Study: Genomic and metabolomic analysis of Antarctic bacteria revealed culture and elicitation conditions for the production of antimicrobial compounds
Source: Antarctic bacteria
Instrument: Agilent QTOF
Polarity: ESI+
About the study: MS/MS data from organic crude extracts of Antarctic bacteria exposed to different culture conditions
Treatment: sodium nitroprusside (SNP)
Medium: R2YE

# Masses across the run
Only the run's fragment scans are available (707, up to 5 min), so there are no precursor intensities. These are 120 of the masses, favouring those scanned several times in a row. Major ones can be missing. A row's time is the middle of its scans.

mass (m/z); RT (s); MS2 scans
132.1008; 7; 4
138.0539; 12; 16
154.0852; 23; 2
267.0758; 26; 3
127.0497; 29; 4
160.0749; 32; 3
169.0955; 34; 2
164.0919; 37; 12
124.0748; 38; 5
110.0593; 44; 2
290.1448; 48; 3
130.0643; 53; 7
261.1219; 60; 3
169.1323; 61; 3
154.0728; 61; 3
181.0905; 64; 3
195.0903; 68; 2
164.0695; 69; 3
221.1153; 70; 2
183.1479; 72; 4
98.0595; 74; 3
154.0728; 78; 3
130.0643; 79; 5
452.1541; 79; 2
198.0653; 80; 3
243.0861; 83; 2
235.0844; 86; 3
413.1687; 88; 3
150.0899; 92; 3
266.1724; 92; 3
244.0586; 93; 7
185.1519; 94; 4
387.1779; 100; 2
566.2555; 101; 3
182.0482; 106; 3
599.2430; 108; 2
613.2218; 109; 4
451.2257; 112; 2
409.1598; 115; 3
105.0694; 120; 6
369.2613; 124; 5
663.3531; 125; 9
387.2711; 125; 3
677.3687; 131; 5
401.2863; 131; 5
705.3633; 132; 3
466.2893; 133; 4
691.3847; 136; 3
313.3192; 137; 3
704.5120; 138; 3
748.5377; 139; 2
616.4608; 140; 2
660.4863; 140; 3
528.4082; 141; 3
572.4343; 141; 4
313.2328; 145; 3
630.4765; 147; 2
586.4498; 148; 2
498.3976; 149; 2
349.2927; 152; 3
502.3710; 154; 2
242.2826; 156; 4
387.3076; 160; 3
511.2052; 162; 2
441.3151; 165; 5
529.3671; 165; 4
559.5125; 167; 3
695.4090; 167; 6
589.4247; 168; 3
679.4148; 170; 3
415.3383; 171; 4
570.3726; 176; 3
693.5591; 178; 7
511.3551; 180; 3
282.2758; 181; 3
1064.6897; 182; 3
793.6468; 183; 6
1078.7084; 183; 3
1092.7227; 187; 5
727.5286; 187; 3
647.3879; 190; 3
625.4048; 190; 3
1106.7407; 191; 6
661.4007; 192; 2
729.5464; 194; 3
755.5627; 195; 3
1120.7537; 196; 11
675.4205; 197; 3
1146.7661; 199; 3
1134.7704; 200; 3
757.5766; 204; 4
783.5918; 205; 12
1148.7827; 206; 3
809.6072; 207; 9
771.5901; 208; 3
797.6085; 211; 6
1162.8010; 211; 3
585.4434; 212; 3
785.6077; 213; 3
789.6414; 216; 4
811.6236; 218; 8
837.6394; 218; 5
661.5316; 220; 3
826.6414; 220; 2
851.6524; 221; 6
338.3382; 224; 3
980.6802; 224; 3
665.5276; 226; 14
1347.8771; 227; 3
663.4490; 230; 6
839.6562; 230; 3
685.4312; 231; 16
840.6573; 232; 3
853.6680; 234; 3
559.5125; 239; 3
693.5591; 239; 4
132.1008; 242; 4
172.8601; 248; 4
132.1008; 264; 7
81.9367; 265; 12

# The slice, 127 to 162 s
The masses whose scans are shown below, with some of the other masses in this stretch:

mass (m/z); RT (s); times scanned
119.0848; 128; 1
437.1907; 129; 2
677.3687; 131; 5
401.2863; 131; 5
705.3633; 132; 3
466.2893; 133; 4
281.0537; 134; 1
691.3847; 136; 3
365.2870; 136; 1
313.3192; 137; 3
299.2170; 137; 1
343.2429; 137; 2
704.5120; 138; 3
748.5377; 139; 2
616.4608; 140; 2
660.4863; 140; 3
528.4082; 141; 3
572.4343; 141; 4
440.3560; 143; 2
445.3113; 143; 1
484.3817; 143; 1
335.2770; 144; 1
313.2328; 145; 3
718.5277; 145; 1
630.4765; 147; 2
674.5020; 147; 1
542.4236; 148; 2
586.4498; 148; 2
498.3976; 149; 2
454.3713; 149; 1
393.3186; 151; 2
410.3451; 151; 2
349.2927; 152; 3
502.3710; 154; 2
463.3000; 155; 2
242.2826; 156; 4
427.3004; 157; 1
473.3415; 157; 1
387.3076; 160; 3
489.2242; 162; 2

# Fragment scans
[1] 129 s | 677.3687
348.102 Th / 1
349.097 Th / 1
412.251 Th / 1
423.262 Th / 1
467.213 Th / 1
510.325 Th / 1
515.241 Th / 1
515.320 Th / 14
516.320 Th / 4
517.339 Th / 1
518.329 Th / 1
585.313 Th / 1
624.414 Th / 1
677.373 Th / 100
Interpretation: Neutral losses: C6H10O5 to 515.320.

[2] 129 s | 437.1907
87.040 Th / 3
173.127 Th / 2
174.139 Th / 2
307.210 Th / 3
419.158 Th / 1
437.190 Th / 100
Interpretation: Tentative composition C24H30NaO6+. Another ion of the same compound would help confirm this.

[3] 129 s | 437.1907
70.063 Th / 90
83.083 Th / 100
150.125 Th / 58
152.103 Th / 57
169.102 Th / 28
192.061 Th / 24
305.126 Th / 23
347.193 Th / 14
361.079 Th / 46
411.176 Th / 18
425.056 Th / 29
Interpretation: Tentative composition C24H30NaO6+. Another ion of the same compound would help confirm this. Much of the strong signal is not assigned to this ion.

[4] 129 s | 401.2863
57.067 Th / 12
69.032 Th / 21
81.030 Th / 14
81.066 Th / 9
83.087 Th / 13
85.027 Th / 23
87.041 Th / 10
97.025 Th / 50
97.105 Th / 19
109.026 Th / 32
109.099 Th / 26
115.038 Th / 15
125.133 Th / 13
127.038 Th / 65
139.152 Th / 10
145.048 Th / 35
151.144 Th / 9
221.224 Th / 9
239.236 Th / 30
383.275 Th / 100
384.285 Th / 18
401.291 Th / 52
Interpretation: Neutral losses: H2O to 383.275, C6H10O5 to 239.236. Fragments with one fitting formula: 125.133 C9H17+. Formula candidates: C20H42NaO6+ 0.16.

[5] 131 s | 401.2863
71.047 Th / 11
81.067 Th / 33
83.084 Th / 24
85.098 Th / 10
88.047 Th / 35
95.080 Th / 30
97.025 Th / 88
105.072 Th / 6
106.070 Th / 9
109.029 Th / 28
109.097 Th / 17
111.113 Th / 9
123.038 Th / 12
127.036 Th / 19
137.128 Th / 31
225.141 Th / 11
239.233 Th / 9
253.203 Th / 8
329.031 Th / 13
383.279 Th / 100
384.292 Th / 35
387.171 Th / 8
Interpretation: C20H42NaO6+; most likely C20H42O6 as [M+Na]+. No structure assigned. Another ion of the same compound would help confirm this.
Assigned peaks:
  m/z 83.084 C6H11+
  m/z 97.025 C3H6NaO2+
  m/z 109.029 C6H5O2+
  m/z 127.036 C4H8NaO3+
  m/z 383.279 C20H40NaO5+

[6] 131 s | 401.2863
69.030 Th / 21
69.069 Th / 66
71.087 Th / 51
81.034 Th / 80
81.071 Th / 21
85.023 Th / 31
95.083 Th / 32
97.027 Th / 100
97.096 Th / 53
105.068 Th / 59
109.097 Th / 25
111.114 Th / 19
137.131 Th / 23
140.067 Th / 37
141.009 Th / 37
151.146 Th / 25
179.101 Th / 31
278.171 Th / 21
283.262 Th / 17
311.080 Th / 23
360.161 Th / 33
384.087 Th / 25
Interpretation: Tentative composition C20H42NaO6+. Another ion of the same compound would help confirm this.
Assigned peaks:
  m/z 69.030 C2H6NaO+
  m/z 69.069 C5H9+
  m/z 81.034 C5H5O+
  m/z 81.071 C6H9+
  m/z 283.262 C18H35O2+

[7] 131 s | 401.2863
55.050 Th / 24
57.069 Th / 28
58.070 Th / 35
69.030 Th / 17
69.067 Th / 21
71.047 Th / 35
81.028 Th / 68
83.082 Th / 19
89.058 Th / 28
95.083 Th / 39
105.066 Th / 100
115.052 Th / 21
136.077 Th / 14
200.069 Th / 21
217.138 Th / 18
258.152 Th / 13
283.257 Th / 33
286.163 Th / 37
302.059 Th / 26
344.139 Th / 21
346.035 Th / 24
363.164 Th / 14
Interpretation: Tentative composition C20H42NaO6+. Another ion of the same compound would help confirm this. Much of the strong signal is not assigned to this ion.

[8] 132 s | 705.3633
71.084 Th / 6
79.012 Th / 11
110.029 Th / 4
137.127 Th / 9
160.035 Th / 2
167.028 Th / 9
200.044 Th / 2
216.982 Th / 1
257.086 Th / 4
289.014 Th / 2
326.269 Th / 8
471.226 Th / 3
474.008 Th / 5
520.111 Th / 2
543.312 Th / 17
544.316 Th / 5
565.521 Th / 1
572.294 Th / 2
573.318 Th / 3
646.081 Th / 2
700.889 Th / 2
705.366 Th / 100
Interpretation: Neutral losses: C5H8O4 to 573.318, C6H10O5 to 543.312. Fragments with one fitting formula: 71.084 C5H11+.

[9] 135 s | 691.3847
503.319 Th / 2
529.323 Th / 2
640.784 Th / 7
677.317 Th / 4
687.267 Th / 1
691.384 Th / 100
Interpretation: Composition C32H60NaO14+; not identified further. A better scan would help confirm this.

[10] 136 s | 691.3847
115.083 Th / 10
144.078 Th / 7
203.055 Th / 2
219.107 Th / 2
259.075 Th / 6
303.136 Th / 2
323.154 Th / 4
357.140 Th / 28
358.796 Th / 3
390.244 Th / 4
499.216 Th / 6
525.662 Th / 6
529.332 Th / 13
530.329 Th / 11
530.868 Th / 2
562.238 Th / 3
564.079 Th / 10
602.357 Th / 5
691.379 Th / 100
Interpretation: Tentative composition C32H60NaO14+.
Assigned peaks:
  m/z 203.055 C8H11O6+
  m/z 259.075 C18H11O2+
  m/z 357.140 C13H25O11+
  m/z 529.332 C26H50NaO9+
  m/z 691.379 precursor

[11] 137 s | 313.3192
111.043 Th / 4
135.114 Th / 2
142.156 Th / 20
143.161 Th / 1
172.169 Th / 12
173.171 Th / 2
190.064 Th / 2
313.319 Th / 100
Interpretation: Composition C19H41N2O+; not identified further. A better scan would help confirm this.

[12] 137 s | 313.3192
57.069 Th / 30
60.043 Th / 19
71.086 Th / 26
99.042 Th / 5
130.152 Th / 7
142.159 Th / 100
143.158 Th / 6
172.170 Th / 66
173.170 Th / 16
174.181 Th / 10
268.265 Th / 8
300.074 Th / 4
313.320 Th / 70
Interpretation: C19H41N2O+; most likely C19H40N2O as [M+H]+. No structure assigned.
Chance of each structure for C19H40N2O [M+H]+:
  CCCCCCCCNCCC(=O)NCCCCCCCC (in silico) 0.10
  not listed 0.90
Assigned peaks:
  m/z 57.069 C4H9+
  m/z 60.043 C2H6NO+
  m/z 71.086 C5H11+
  m/z 142.159 C9H20N+
  m/z 172.170 C10H22NO+
  m/z 268.265 C17H34NO+
  m/z 313.320 precursor

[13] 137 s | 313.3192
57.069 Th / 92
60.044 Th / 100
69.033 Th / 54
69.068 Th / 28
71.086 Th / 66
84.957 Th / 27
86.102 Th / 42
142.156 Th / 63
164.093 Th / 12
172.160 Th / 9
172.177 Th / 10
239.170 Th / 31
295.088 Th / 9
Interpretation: C19H41N2O+; most likely C19H40N2O as [M+H]+. No structure assigned.
Assigned peaks:
  m/z 57.069 C4H9+
  m/z 60.044 C2H6NO+
  m/z 69.033 C4H5O+
  m/z 69.068 C5H9+
  m/z 71.086 C5H11+

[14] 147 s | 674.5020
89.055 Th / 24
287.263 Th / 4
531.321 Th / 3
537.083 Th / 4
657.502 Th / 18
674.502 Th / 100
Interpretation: Tentative composition C33H72NO12+. A better scan would help confirm this.

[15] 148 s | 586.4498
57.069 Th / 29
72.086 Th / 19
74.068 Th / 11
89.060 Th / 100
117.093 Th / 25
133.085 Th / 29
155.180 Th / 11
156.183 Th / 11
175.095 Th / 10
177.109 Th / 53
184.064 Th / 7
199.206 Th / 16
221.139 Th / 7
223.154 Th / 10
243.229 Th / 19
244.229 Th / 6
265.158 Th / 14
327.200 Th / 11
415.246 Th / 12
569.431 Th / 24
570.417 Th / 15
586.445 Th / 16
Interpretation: C29H64NO10+; most likely C29H60O10 as [M+NH4]+. No structure assigned.
Chance of each structure for C29H60O10 [M+NH4]+:
  CCCCCCCCCCCOCCOCCOCCOCCOCCOCCOCCOCCOCCO 0.43
  CCCCCCCCCCCCCOCOCOCCOCCOCCOCCOCCOCCOCCO 0.10
  CCCCCCCOCCOCCOCCOCCOCCOCCOCCOCCOCCOCCCC 0.04
  not listed 0.43
Assigned peaks:
  m/z 57.069 C4H9+
  m/z 89.060 C4H9O2+
  m/z 133.085 C6H13O3+
  m/z 155.180 C11H23+
  m/z 175.095 C8H15O4+
  m/z 199.206 C13H27O+
  m/z 221.139 C10H21O5+
  m/z 223.154 C10H23O5+
  m/z 243.229 C15H31O2+
  m/z 265.158 C19H21O+
  m/z 327.200 C14H31O8+
  m/z 570.417 C28H60NO10+
  m/z 586.445 precursor

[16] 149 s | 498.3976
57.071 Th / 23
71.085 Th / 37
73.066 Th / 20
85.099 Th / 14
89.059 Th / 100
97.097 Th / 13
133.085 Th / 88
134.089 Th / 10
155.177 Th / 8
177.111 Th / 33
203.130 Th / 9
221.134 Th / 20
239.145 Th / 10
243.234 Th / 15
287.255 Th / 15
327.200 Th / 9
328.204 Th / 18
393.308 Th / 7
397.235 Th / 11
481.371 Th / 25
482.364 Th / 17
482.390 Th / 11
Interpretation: Tentatively CCCCCCCCCCCOCCOCCOCCOCCOCCOCCOCCO or a related isomer (C25H52O8, [M+NH4]+). Class: Organooxygen compounds.
Assigned peaks:
  m/z 57.071 C4H9+
  m/z 71.085 C5H11+
  m/z 73.066 C4H9O+
  m/z 89.059 C4H9O2+
  m/z 133.085 C6H13O3+
  m/z 177.111 C8H17O4+
  m/z 327.200 C14H31O8+
  m/z 481.371 C25H53O8+
  m/z 482.364 C24H52NO8+

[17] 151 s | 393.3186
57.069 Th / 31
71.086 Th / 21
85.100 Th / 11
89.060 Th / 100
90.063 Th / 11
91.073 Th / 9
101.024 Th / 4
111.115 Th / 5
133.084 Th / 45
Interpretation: Composition C21H45O6+; not identified further.
Assigned peaks:
  m/z 57.069 C4H9+
  m/z 71.086 C5H11+
  m/z 85.100 C6H13+
  m/z 101.024 C4H5O3+
  m/z 111.115 C8H15+

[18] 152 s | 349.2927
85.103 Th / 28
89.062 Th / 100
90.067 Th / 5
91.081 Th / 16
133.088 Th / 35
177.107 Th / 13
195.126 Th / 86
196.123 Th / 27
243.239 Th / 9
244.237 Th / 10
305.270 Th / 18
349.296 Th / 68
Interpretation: Composition C19H41O5+; not identified further. A better scan would help confirm this. Much of the strong signal is not assigned to this ion.

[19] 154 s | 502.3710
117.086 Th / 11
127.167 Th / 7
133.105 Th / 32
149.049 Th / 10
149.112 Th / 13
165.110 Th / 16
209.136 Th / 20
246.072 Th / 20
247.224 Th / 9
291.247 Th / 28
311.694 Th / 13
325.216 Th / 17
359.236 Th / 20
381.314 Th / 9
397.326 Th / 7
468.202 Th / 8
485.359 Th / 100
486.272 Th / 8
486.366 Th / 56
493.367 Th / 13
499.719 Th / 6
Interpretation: Tentative composition C27H52NO7+. A better scan would help confirm this. Much of the strong signal is not assigned to this ion.

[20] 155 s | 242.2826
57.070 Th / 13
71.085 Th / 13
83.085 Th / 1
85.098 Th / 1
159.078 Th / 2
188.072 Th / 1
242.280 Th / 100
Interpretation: Formula candidates: C16H36N+ 0.78. If C16H36N+: fragment formulas: 83.085 C6H11+, 71.085 C5H11+, 57.070 C4H9+.

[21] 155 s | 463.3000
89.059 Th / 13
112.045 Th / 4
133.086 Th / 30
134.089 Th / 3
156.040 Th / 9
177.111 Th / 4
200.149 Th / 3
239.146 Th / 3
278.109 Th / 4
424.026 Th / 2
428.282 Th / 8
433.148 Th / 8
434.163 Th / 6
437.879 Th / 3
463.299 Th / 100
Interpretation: C25H44NaO6+; most likely C25H44O6 as [M+Na]+. No structure assigned. A better scan would help confirm this.
Chance of each structure for C25H44O6 [M+Na]+:
  CCCCCCC(C)(C)c1ccc(OCCOCCOCCOCCOCCO)cc1 0.19
  CCC(C)(C)CC(C)(C)c1ccc(OCCOCCOCCOCCOCCO)cc1 (in silico) 0.03
  not listed 0.78
Assigned peaks:
  m/z 239.146 C10H23O6+
  m/z 463.299 precursor

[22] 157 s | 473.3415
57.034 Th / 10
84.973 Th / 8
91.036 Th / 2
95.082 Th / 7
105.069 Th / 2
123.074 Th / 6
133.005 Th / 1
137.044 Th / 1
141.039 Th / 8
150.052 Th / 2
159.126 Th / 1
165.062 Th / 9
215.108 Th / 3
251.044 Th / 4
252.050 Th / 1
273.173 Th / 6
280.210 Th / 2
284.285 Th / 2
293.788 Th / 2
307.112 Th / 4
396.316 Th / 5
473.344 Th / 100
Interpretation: Composition C24H50NaO7+; not identified further. Another ion of the same compound would help confirm this.

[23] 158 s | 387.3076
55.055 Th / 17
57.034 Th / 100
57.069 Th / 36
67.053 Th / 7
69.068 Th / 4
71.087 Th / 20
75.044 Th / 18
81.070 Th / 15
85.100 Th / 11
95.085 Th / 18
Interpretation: C22H43O5+; most likely C22H42O5 as [M+H]+. No structure assigned.
Assigned peaks:
  m/z 55.055 C4H7+
  m/z 57.034 C3H5O+
  m/z 57.069 C4H9+
  m/z 67.053 C5H7+
  m/z 69.068 C5H9+
  m/z 71.087 C5H11+
  m/z 75.044 C3H7O2+
  m/z 81.070 C6H9+
  m/z 85.100 C6H13+
  m/z 95.085 C7H11+

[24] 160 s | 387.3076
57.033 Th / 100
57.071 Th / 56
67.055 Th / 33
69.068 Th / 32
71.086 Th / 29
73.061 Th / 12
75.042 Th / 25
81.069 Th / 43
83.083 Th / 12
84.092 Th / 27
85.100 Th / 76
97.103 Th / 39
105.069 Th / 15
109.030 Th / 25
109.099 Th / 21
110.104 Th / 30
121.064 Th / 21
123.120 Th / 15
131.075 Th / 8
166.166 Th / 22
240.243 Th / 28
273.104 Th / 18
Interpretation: Tentatively the lipid MG 19:1;O (C22H42O5, [M+H]+).
Assigned peaks:
  m/z 57.033 C3H5O+
  m/z 57.071 C4H9+
  m/z 67.055 C5H7+
  m/z 69.068 C5H9+
  m/z 71.086 C5H11+
  m/z 81.069 C6H9+
  m/z 85.100 C6H13+
  m/z 105.069 C8H9+
  m/z 121.064 C8H9O+

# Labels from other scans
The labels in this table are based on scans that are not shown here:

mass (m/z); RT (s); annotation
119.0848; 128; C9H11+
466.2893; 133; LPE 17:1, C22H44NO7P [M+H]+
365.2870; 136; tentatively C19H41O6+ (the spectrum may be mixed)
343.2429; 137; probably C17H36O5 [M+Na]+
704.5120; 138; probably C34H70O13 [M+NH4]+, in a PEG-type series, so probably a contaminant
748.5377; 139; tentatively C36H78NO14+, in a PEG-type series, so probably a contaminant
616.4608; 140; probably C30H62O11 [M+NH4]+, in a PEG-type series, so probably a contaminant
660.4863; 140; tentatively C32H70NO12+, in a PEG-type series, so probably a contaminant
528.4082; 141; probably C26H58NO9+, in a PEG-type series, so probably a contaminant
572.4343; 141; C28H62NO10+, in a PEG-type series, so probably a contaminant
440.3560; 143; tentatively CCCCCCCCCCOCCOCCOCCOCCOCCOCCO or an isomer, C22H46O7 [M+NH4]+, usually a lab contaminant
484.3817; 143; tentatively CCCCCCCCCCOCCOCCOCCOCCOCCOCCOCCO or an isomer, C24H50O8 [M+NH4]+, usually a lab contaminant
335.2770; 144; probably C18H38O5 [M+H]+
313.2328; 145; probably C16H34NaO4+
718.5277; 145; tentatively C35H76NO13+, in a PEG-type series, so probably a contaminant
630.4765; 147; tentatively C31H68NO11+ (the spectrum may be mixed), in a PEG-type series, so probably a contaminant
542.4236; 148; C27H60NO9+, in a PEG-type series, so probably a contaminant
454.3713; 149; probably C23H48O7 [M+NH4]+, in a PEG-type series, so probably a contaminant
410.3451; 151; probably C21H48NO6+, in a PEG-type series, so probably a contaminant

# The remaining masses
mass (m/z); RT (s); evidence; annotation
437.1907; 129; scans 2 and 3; tentatively C24H30NaO6+
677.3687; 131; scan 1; unknown
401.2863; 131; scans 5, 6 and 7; probably C20H42O6 [M+Na]+
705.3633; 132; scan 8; unknown
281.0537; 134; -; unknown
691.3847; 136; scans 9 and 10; probably C32H60NaO14+
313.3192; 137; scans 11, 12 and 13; probably C19H40N2O [M+H]+
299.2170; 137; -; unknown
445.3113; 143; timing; probably [M+Na]+ of the molecule that gives 440.3560 (tentatively CCCCCCCCCCOCCOCCOCCOCCOCCOCCO or an isomer), usually a lab contaminant
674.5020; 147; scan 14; tentatively C33H72NO12+, in a PEG-type series, so probably a contaminant
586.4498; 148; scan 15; probably C29H60O10 [M+NH4]+, in a PEG-type series, so probably a contaminant
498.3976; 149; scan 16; tentatively CCCCCCCCCCCOCCOCCOCCOCCOCCOCCOCCO or an isomer, C25H52O8 [M+NH4]+, usually a lab contaminant
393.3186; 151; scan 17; C21H45O6+
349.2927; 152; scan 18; probably C19H41O5+ (the spectrum may be mixed)
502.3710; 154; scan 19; tentatively C27H52NO7+ (the spectrum may be mixed)
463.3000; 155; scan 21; probably C25H44O6 [M+Na]+
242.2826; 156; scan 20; unknown
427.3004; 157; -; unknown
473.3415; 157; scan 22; probably C24H50NaO7+
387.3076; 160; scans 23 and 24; tentatively MG 19:1;O, C22H42O5 [M+H]+
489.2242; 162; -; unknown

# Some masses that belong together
- At 143 s, 2 masses probably come from one molecule, tentatively CCCCCCCCCCOCCOCCOCCOCCOCCOCCO or an isomer (C22H46O7), usually a lab contaminant: 440.3560 [M+NH4]+ and 445.3113 [M+Na]+.